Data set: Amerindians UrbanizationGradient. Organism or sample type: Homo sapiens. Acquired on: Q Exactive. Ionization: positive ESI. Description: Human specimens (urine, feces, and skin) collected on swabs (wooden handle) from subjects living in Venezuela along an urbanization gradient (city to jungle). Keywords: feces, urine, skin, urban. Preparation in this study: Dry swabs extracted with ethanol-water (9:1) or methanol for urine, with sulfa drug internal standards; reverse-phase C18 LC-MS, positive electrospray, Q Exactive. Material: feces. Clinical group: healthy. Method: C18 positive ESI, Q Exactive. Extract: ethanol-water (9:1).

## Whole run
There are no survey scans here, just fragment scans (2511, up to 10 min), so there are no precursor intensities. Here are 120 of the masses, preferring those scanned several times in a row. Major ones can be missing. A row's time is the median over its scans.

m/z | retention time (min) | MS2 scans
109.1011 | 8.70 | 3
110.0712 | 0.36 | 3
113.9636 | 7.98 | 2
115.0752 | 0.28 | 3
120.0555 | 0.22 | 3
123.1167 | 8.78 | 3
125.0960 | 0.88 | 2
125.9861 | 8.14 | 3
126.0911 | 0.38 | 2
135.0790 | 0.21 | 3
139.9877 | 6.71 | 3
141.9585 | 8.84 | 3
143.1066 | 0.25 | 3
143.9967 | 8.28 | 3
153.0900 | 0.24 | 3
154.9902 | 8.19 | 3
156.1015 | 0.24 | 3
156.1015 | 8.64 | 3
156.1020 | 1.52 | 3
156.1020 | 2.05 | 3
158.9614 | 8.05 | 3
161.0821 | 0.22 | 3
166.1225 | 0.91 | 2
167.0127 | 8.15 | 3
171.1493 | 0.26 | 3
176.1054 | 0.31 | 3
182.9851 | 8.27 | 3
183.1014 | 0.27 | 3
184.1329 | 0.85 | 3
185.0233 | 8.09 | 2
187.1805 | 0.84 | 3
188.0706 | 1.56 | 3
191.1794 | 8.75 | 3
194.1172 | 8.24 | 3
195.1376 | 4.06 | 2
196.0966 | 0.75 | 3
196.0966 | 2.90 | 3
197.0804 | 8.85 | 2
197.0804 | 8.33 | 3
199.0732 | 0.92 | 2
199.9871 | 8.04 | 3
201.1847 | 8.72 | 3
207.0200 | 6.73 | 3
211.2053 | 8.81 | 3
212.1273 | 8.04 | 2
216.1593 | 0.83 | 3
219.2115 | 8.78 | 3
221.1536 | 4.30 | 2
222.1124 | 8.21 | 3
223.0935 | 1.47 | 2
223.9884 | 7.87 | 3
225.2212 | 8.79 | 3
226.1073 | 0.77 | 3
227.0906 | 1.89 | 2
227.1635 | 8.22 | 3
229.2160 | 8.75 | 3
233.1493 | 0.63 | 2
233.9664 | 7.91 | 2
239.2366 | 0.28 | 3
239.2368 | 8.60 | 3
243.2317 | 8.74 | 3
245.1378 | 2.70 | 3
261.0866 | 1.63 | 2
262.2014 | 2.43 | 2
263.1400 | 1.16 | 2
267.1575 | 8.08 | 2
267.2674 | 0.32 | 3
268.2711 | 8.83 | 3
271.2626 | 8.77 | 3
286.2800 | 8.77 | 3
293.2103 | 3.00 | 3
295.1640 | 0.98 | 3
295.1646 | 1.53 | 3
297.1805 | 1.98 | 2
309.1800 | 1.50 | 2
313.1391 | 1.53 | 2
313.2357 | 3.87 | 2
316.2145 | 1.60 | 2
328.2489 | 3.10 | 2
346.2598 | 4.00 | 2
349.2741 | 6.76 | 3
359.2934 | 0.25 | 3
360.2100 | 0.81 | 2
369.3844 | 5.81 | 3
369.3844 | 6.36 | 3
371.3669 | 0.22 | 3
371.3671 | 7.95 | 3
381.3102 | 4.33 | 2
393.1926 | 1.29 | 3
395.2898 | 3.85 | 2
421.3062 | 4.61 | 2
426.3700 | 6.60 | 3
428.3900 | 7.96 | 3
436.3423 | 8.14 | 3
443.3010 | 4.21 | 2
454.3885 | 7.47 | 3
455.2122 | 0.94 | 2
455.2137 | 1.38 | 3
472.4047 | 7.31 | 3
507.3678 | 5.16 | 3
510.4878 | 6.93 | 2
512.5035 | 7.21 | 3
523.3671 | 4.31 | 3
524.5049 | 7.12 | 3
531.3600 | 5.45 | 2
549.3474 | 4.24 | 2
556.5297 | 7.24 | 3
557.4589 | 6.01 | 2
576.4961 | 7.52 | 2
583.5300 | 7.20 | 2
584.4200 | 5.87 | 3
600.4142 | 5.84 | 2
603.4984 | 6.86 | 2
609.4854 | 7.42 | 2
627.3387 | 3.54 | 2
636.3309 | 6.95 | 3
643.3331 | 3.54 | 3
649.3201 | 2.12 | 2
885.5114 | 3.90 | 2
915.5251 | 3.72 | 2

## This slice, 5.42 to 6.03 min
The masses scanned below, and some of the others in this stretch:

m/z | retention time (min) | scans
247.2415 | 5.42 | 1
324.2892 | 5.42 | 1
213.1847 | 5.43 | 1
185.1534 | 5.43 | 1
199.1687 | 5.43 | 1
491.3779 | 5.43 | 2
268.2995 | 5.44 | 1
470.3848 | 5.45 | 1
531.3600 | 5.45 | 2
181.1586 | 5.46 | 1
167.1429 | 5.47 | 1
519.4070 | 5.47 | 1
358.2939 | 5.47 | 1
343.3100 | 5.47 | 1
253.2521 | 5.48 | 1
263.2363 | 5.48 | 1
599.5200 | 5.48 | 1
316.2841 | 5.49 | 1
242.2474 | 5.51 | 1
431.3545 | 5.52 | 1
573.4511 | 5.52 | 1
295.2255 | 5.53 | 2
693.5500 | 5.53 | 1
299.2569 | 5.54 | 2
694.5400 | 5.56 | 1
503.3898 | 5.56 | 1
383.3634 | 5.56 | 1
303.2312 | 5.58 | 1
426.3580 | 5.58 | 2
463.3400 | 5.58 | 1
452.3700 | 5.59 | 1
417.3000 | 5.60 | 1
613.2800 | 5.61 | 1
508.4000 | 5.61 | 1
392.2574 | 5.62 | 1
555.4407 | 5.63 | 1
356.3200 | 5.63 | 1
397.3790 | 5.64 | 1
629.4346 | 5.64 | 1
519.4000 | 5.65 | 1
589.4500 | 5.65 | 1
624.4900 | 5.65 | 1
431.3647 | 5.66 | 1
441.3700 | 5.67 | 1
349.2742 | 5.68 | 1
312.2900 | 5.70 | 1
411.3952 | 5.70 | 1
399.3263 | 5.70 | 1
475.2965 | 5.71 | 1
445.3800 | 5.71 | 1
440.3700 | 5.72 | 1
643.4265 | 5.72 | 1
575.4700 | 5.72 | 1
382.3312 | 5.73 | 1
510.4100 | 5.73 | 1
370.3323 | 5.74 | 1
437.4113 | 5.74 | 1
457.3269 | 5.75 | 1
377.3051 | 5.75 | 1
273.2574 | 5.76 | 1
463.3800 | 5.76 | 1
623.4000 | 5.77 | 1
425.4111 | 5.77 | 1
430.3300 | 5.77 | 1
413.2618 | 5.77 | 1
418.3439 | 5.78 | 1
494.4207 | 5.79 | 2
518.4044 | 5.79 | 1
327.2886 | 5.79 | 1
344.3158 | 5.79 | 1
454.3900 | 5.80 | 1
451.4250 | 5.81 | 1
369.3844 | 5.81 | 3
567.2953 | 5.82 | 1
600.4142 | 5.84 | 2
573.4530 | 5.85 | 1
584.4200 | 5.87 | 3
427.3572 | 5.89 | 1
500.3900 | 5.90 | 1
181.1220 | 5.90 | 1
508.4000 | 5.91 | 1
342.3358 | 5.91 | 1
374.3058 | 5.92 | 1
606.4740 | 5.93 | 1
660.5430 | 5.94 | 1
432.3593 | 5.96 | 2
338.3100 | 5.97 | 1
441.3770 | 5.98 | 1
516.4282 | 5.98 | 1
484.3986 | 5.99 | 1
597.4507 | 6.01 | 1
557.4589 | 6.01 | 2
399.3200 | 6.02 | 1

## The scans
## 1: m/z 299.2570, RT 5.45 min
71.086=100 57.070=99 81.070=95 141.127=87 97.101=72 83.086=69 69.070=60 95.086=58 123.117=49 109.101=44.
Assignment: The ion is C18H35O3+. Estimated probability 1.00. Likely class: Fatty Acyls.
Peaks:
141.127: C9H17O+
123.117: C9H15+
109.101: C8H13+
97.101: C7H13+
95.086: C7H11+
83.086: C6H11+
81.070: C6H9+
71.086: C5H11+
69.070: C5H9+
57.070: C4H9+

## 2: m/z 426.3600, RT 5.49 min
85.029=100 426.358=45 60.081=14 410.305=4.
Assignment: The ion is C25H48NO4+. Estimated probability 1.00. Likely class: Fatty Acyls.
Peaks:
426.358: precursor
85.029: C4H5O2+
60.081: C3H10N+

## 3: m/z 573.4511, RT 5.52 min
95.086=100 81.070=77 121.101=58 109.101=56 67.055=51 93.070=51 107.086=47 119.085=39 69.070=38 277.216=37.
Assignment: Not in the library, but it fragments like 4,5,9,9,13,20,20-heptamethyl-24-oxahexacyclo[17.3.2.0<1,18>.0<4,17>.0<5,14>.0< 8,13>]tetracos-10-yl acetate (CC(=O)OC1CCC2(C)C(CCC3(C)C2CCC2C4C5OCC4(CCC5(C)C)CCC23C)C1(C)C) offset by +88.0524 = +C4H8O2. That gives C36H60O5 ([M+H]+). The formula is firmer than the structure.
Peaks:
277.216: C18H29O2+
119.085: C9H11+
109.101: C8H13+
107.086: C8H11+
95.086: C7H11+
93.070: C7H9+
81.070: C6H9+
69.070: C5H9+
67.055: C5H7+

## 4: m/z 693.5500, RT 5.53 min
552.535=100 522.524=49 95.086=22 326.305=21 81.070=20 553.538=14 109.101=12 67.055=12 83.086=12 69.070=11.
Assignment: C37H78N2O7P+; most likely C37H77N2O7P as [M+H]+. No structure assigned. Estimated probability 0.93. Likely class: Organic phosphoric acids and derivatives.
Peaks:
552.535: C35H70NO3+
522.524: C34H68NO2+
326.305: C20H40NO2+
109.101: C8H13+
95.086: C7H11+
83.086: C6H11+
81.070: C6H9+
69.070: C5H9+
67.055: C5H7+

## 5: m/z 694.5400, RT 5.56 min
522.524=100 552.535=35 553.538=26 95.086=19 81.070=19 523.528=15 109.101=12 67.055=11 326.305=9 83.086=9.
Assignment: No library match. Candidate ion formulas, none certain: C44H72NO5+, score 0.39; C37H77NO8P+, score 0.33. Fragments with one fitting formula: 109.101 C8H13+, 95.086 C7H11+, 83.086 C6H11+, 81.070 C6H9+, 67.055 C5H7+.

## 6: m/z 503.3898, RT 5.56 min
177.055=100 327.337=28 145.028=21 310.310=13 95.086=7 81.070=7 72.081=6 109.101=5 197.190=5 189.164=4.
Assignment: Tentative composition C32H53O4+. What was isolated is the M+2 isotope of that ion. Estimated probability 0.67.

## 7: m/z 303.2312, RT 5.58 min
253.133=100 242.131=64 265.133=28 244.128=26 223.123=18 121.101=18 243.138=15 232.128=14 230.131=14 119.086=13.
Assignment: Tentative composition C20H31O2+. Much of the strong signal is not assigned to this ion.

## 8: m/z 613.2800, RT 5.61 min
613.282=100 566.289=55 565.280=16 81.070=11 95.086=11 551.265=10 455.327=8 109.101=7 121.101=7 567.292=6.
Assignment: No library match. No formula scored well. Mass differences fit CH4S to 565.280. Fragments with one fitting formula: 109.101 C8H13+, 95.086 C7H11+, 81.070 C6H9+.

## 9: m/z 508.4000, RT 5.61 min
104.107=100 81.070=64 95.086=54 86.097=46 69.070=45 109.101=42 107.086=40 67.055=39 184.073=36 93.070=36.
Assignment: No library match. Candidate ion formulas, none certain: C30H54NO5+, score 0.72. Under C30H54NO5+: peaks explained: 109.101 C8H13+, 107.086 C8H11+, 104.107 C5H14NO+, 95.086 C7H11+, 93.070 C7H9+, 86.097 C5H12N+, 81.070 C6H9+, 69.070 C5H9+, 67.055 C5H7+.

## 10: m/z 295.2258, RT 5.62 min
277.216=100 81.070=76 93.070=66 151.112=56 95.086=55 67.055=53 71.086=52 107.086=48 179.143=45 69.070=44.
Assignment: [M+H]+ of FA 18:3;O, C18H30O3; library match, given at the level the spectrum supports.
Peaks:
277.216: C18H29O2+ loss of H2O
179.143: C12H19O+
151.112: C10H15O+
107.086: C8H11+
95.086: C7H11+
93.070: C7H9+
81.070: C6H9+
71.086: C5H11+
69.070: C5H9+
67.055: C5H7+

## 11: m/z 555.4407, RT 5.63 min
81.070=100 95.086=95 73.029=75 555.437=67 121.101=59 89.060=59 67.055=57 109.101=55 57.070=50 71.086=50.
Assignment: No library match. No formula scored well. Fragments with one fitting formula: 109.101 C8H13+, 95.086 C7H11+, 89.060 C4H9O2+, 81.070 C6H9+, 73.029 C3H5O2+, 71.086 C5H11+, 67.055 C5H7+, 57.070 C4H9+. Commonly read as 89.060 (polyethylene glycol unit), though other structures fit.

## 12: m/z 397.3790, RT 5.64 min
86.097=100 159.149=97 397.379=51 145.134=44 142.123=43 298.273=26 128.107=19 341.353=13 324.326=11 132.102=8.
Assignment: C24H49N2O2+; most likely C24H48N2O2 as [M+H]+. No structure assigned. Estimated probability 0.94.
Peaks:
397.379: precursor
341.353: C21H45N2O+ loss of C3H4O
324.326: C21H42NO+ loss of C3H7NO
298.273: C18H36NO2+ loss of C6H13N
159.149: C8H19N2O+
145.134: C7H17N2O+
142.123: C8H16NO+
132.102: C6H14NO2+
128.107: C7H14NO+
86.097: C5H12N+
Ranked candidates for C24H48N2O2 [M+H]+:
CCCCCCCCCCCCCCCC(=O)NCCCCCNC(=O)CC (in silico): 13%
something else: 87%

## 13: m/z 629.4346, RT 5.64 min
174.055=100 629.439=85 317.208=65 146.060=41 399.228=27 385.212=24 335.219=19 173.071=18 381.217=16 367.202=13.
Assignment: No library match. No formula scored well.

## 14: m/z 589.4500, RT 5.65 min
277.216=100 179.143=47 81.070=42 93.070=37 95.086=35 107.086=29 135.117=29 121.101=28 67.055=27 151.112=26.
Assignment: The ion is C36H61O6+. Estimated probability 0.99.
Peaks:
277.216: C18H29O2+
179.143: C12H19O+
151.112: C10H15O+
107.086: C8H11+
95.086: C7H11+
93.070: C7H9+
81.070: C6H9+
67.055: C5H7+

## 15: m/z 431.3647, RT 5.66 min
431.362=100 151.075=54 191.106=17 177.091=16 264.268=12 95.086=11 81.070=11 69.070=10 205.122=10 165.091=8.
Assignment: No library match. Candidate ion formulas, none certain: C27H47N2O2+, score 0.73. The first would be C27H46N2O2 as [M+H]+. Under C27H47N2O2+: fragment formulas: 264.268 C18H34N+, 205.122 C13H17O2+, 191.106 C12H15O2+, 177.091 C11H13O2+, 165.091 C10H13O2+, 151.075 C9H11O2+, 95.086 C7H11+, 81.070 C6H9+, 69.070 C5H9+.

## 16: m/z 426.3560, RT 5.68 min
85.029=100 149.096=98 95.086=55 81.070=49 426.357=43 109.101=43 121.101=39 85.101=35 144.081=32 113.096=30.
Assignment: The ion is C25H48NO4+. Estimated probability 0.97.
Peaks:
426.357: precursor
149.096: C10H13O+
144.081: C10H10N+
113.096: C7H13O+
109.101: C8H13+
95.086: C7H11+
85.101: C6H13+
85.029: C4H5O2+
81.070: C6H9+

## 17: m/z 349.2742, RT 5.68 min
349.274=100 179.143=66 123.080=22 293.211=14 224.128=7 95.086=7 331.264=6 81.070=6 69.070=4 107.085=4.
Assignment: C22H37O3+; most likely C22H36O3 as [M+H]+. No structure assigned. Estimated probability 0.78.
Peaks:
349.274: precursor
331.264: C22H35O2+ loss of H2O
293.211: C18H29O3+ loss of C4H8
179.143: C12H19O+
123.080: C8H11O+
107.085: C8H11+
95.086: C7H11+
81.070: C6H9+
69.070: C5H9+
Ranked candidates for C22H36O3 [M+H]+:
12,15-Epoxy-13,14-dimethyleicosa-10,12,14-trienoic acid, CCCCCc1oc(C=CCCCCCCCCC(=O)O)c(C)c1C: 38%
something else: 62%

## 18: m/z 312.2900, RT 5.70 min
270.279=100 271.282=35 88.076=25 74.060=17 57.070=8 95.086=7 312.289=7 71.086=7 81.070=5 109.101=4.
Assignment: The ion is C19H38NO2+. Estimated probability 1.00.
Peaks:
312.289: precursor
270.279: C17H36NO+ loss of C2H2O
109.101: C8H13+
95.086: C7H11+
88.076: C4H10NO+
81.070: C6H9+
74.060: C3H8NO+
71.086: C5H11+
57.070: C4H9+

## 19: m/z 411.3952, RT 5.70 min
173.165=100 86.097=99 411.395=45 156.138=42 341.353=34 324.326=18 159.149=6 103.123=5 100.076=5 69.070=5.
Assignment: C25H51N2O2+; most likely C25H50N2O2 as [M+H]+. No structure assigned. Estimated probability 0.99. Likely class: Fatty Acyls.
Peaks:
411.395: precursor
341.353: C21H45N2O+ loss of C4H6O
324.326: C21H42NO+ loss of C4H9NO
173.165: C9H21N2O+
159.149: C8H19N2O+
156.138: C9H18NO+
103.123: C5H15N2+
100.076: C5H10NO+
86.097: C5H12N+
69.070: C5H9+
Ranked candidates for C25H50N2O2 [M+H]+:
CCCCCCCCCCCCCCCC(=O)NCCCCCNC(=O)CCC (in silico): 20%
something else: 80%

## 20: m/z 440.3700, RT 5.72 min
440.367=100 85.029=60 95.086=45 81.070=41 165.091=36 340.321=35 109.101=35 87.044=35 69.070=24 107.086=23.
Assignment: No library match. Candidate ion formulas, none certain: C26H50NO4+, score 0.83. The first would be C26H49NO4 as [M+H]+. Under C26H50NO4+: fragment formulas: 340.321 C21H42NO2+, 165.091 C10H13O2+, 109.101 C8H13+, 107.086 C8H11+, 95.086 C7H11+, 87.044 C4H7O2+, 85.029 C4H5O2+, 81.070 C6H9+, 69.070 C5H9+.

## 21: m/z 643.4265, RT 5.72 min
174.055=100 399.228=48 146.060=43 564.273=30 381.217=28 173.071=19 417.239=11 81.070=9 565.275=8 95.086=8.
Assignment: Tentative composition C37H59N2O7+. Estimated probability 0.70.
Peaks:
417.239: C23H33N2O5+
399.228: C23H31N2O4+
381.217: C23H29N2O3+
174.055: C10H8NO2+
173.071: C10H9N2O+
146.060: C9H8NO+
95.086: C7H11+
81.070: C6H9+

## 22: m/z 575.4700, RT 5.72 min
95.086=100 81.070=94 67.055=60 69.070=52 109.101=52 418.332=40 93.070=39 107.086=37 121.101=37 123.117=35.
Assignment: Tentative composition C36H63O5+.
Peaks:
123.117: C9H15+
109.101: C8H13+
107.086: C8H11+
95.086: C7H11+
93.070: C7H9+
81.070: C6H9+
69.070: C5H9+
67.055: C5H7+

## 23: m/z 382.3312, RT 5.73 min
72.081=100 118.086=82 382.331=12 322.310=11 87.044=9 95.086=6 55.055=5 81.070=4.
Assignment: A weak lead: FA 18:1 amide of valine, C23H43NO3, [M+H]+. Estimated probability 0.60.
Peaks:
382.331: precursor
322.310: C21H40NO+ loss of C2H4O2
118.086: C5H12NO2+
95.086: C7H11+
87.044: C4H7O2+
81.070: C6H9+
72.081: C4H10N+
55.055: C4H7+

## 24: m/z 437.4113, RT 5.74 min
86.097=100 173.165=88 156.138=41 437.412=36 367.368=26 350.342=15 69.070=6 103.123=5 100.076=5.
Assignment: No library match. Candidate ion formulas, none certain: C27H53N2O2+, score 0.15. Fragments with one fitting formula: 103.123 C5H15N2+, 86.097 C5H12N+, 69.070 C5H9+. Commonly read as 86.097 (leucine or isoleucine immonium), though other structures fit.

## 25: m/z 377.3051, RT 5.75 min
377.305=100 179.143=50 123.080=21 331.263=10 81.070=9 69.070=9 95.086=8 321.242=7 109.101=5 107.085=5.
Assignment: C24H41O3+; most likely C24H40O3 as [M+H]+. No structure assigned. Estimated probability 0.85. Likely class: Fatty Acyls.
Peaks:
377.305: precursor
331.263: C22H35O2+ loss of C2H6O
321.242: C20H33O3+ loss of C4H8
179.143: C12H19O+
123.080: C8H11O+
109.101: C8H13+
107.085: C8H11+
95.086: C7H11+
81.070: C6H9+
69.070: C5H9+
Ranked candidates for C24H40O3 [M+H]+:
CCCCCc1oc(C=CCCCCCCCCC(=O)OCC)c(C)c1C (in silico): 16%
something else: 84%

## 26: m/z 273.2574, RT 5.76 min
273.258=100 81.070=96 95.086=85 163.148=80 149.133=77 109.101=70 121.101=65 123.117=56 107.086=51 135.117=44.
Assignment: The ion is C20H33+. Estimated probability 1.00.
Peaks:
273.258: precursor
163.148: C12H19+
149.133: C11H17+
123.117: C9H15+
109.101: C8H13+
107.086: C8H11+
95.086: C7H11+
81.070: C6H9+

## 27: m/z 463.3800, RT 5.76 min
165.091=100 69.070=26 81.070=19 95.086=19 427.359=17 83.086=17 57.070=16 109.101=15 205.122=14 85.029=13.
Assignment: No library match. No formula scored well. Mass differences fit 2 H2O to 427.359. Fragments with one fitting formula: 109.101 C8H13+, 95.086 C7H11+, 85.029 C4H5O2+, 83.086 C6H11+, 81.070 C6H9+, 69.070 C5H9+, 57.070 C4H9+.

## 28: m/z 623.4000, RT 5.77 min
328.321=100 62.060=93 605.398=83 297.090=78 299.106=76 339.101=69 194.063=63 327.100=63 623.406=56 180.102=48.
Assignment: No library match. No formula scored well. Fragments with one fitting formula: 62.060 C2H8NO+.

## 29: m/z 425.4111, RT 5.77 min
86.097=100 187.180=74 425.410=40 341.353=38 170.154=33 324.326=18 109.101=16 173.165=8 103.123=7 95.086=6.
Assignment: C26H53N2O2+; most likely C26H52N2O2 as [M+H]+. No structure assigned. Estimated probability 0.87.
Peaks:
425.410: precursor
341.353: C21H45N2O+ loss of C5H8O
324.326: C21H42NO+
187.180: C10H23N2O+
173.165: C9H21N2O+
170.154: C10H20NO+
109.101: C8H13+
103.123: C5H15N2+
95.086: C7H11+
86.097: C5H12N+

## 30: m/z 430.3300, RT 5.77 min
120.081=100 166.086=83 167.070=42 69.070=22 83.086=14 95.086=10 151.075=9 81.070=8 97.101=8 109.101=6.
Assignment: A weak lead: FA 18:1 amide of phenylalanine, C27H43NO3, [M+H]+. Estimated probability 0.50.
Peaks:
167.070: C9H11O3+
166.086: C9H12NO2+
151.075: C9H11O2+
120.081: C8H10N+
109.101: C8H13+
97.101: C7H13+
95.086: C7H11+
83.086: C6H11+
81.070: C6H9+
69.070: C5H9+

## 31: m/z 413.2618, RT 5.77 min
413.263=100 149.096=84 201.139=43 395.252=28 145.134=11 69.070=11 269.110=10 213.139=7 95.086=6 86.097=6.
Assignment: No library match. Candidate ion formulas, none certain: C25H37N2OS+, score 0.51. The first would be C25H36N2OS as [M+H]+. Under C25H37N2OS+: fragment formulas: 395.252 C25H35N2S+, 269.110 C16H17N2S+, 213.139 C14H17N2+, 201.139 C13H17N2+, 149.096 C10H13O+, 145.134 C7H17N2O+, 95.086 C7H11+, 86.097 C5H12N+, 69.070 C5H9+. Mass differences fit H2O to 395.252.

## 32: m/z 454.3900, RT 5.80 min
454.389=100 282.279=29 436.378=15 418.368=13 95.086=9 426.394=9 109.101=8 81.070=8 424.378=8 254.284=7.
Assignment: Tentative composition C27H52NO4+. Estimated probability 0.61.
Peaks:
454.389: precursor
436.378: C27H50NO3+ loss of H2O
426.394: C26H52NO3+ loss of CO
424.378: C26H50NO3+ loss of CH2O
418.368: C27H48NO2+ loss of 2 H2O
282.279: C18H36NO+
254.284: C17H36N+
109.101: C8H13+
95.086: C7H11+
81.070: C6H9+

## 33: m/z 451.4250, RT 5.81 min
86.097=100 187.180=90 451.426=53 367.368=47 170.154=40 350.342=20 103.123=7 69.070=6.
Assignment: C28H55N2O2+; most likely C28H54N2O2 as [M+H]+. No structure assigned. Estimated probability 0.92.
Peaks:
451.426: precursor
367.368: C23H47N2O+ loss of C5H8O
350.342: C23H44NO+
187.180: C10H23N2O+
170.154: C10H20NO+
103.123: C5H15N2+
86.097: C5H12N+
69.070: C5H9+

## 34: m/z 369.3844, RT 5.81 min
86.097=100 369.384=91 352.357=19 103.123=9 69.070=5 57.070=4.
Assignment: C23H49N2O+; most likely C23H48N2O as [M+H]+. No structure assigned. Estimated probability 0.99. Likely class: Fatty Acyls.
Peaks:
369.384: precursor
352.357: C23H46NO+ loss of NH3
103.123: C5H15N2+
86.097: C5H12N+
69.070: C5H9+
57.070: C4H9+
Ranked candidates for C23H48N2O [M+H]+:
N-(5-aminopentyl)octadecanamide, CCCCCCCCCCCCCCCCCC(=O)NCCCCCN (in silico): 12%
something else: 88%

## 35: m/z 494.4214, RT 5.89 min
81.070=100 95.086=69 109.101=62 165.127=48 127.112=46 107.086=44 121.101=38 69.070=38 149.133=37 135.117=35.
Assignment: Tentative composition C30H56NO4+. Estimated probability 0.64.
Peaks:
165.127: C11H17O+
149.133: C11H17+
127.112: C8H15O+
109.101: C8H13+
107.086: C8H11+
95.086: C7H11+
81.070: C6H9+
69.070: C5H9+
Ranked candidates for C30H52O4 [M+NH4]+:
CC(C)=CCCC(C)=CCCC(C)=CCCC(O)C1(C)CCC(C2(C)CCC(C(C)(C)O)O2)O1: 7%
CC(C)=CCCC(C)=CCCC(C)(O)C1CCC(C2(C)CCC(C(C)(O)CCC=C(C)C)O2)O1: 7%
something else: 86%

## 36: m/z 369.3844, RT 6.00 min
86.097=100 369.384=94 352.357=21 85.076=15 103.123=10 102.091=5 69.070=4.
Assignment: The ion is C23H49N2O+. Estimated probability 1.00. Likely class: Fatty Acyls.
Peaks:
369.384: precursor
352.357: C23H46NO+ loss of NH3
103.123: C5H15N2+
102.091: C5H12NO+
86.097: C5H12N+
85.076: C4H9N2+
69.070: C5H9+

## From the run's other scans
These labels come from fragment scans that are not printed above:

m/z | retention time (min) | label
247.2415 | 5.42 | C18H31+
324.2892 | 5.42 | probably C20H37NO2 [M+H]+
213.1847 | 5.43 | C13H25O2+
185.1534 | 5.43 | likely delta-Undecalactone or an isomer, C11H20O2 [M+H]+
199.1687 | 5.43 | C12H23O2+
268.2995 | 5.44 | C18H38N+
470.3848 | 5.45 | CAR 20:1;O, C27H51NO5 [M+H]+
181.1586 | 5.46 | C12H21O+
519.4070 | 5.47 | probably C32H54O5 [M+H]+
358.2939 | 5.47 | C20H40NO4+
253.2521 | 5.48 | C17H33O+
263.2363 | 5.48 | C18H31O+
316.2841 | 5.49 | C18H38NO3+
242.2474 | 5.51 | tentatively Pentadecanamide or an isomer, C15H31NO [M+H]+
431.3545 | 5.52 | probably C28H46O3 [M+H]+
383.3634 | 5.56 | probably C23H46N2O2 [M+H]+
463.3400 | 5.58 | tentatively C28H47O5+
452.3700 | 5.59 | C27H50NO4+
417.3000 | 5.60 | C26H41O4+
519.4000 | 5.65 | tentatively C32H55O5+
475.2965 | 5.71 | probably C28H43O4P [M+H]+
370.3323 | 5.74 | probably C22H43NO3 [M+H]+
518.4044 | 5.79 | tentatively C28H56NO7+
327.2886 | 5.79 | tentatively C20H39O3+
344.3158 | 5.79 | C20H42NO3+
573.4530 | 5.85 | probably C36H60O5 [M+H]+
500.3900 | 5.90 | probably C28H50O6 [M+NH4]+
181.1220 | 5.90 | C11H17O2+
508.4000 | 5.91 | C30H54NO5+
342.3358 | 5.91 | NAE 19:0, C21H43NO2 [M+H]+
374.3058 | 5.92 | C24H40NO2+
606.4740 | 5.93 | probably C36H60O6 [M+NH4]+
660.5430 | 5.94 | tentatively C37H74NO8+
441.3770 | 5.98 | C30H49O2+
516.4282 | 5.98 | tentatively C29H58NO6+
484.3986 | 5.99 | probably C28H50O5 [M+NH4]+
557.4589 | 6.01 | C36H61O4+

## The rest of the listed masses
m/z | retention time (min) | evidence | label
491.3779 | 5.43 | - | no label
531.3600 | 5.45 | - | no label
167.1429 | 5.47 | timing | probably [M+H-H2O]+ of the molecule that gives 185.1534 (likely delta-Undecalactone or an isomer)
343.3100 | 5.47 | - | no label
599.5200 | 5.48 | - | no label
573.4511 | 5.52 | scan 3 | probably C36H60O5 [M+H]+
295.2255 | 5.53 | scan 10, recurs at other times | putatively FA 18:3;O, C18H30O3 [M+H]+ (perhaps background, or a peak's tail)
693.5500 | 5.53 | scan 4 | probably C37H77N2O7P [M+H]+
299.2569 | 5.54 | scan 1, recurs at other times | C18H35O3+ (perhaps background, or a peak's tail)
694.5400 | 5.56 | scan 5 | no label
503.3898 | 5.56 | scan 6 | perhaps an isotope peak of C32H53O4+
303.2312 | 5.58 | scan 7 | tentatively C20H31O2+ (the spectrum may be mixed)
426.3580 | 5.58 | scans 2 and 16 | C25H48NO4+
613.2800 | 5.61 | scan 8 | no label
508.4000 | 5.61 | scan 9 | no label
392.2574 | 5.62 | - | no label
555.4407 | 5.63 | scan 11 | no label
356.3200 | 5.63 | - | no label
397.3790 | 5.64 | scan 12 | probably C24H48N2O2 [M+H]+
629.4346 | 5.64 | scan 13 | no label
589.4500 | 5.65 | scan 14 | C36H61O6+
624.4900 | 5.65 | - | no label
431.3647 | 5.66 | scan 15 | no label
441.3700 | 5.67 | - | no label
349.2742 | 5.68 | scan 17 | probably C22H36O3 [M+H]+
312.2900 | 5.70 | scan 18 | C19H38NO2+
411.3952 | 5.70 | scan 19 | probably C25H50N2O2 [M+H]+
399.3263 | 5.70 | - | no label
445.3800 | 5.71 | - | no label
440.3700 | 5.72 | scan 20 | no label
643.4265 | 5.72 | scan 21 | tentatively C37H59N2O7+
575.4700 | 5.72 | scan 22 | tentatively C36H63O5+
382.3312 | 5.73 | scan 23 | tentatively FA 18:1 amide of valine, C23H43NO3 [M+H]+
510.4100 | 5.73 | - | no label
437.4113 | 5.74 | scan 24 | no label
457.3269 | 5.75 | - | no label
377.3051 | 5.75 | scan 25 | probably C24H40O3 [M+H]+
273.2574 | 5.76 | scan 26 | C20H33+
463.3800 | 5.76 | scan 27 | no label
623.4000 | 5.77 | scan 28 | no label
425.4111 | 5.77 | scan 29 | probably C26H52N2O2 [M+H]+
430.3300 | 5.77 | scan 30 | tentatively FA 18:1 amide of phenylalanine, C27H43NO3 [M+H]+
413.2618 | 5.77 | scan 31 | no label
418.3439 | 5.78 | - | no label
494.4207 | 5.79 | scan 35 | tentatively C30H56NO4+
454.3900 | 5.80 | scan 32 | tentatively C27H52NO4+
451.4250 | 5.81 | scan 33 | probably C28H54N2O2 [M+H]+
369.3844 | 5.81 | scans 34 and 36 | probably C23H48N2O [M+H]+
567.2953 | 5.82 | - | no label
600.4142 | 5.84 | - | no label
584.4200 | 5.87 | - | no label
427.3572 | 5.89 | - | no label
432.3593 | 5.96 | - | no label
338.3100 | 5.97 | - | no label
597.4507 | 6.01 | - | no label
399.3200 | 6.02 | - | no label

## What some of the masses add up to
- At 5.43 min, 2 masses probably come from one molecule, likely delta-Undecalactone or an isomer (C11H20O2): 185.1534 [M+H]+ and 167.1429 [M+H-H2O]+.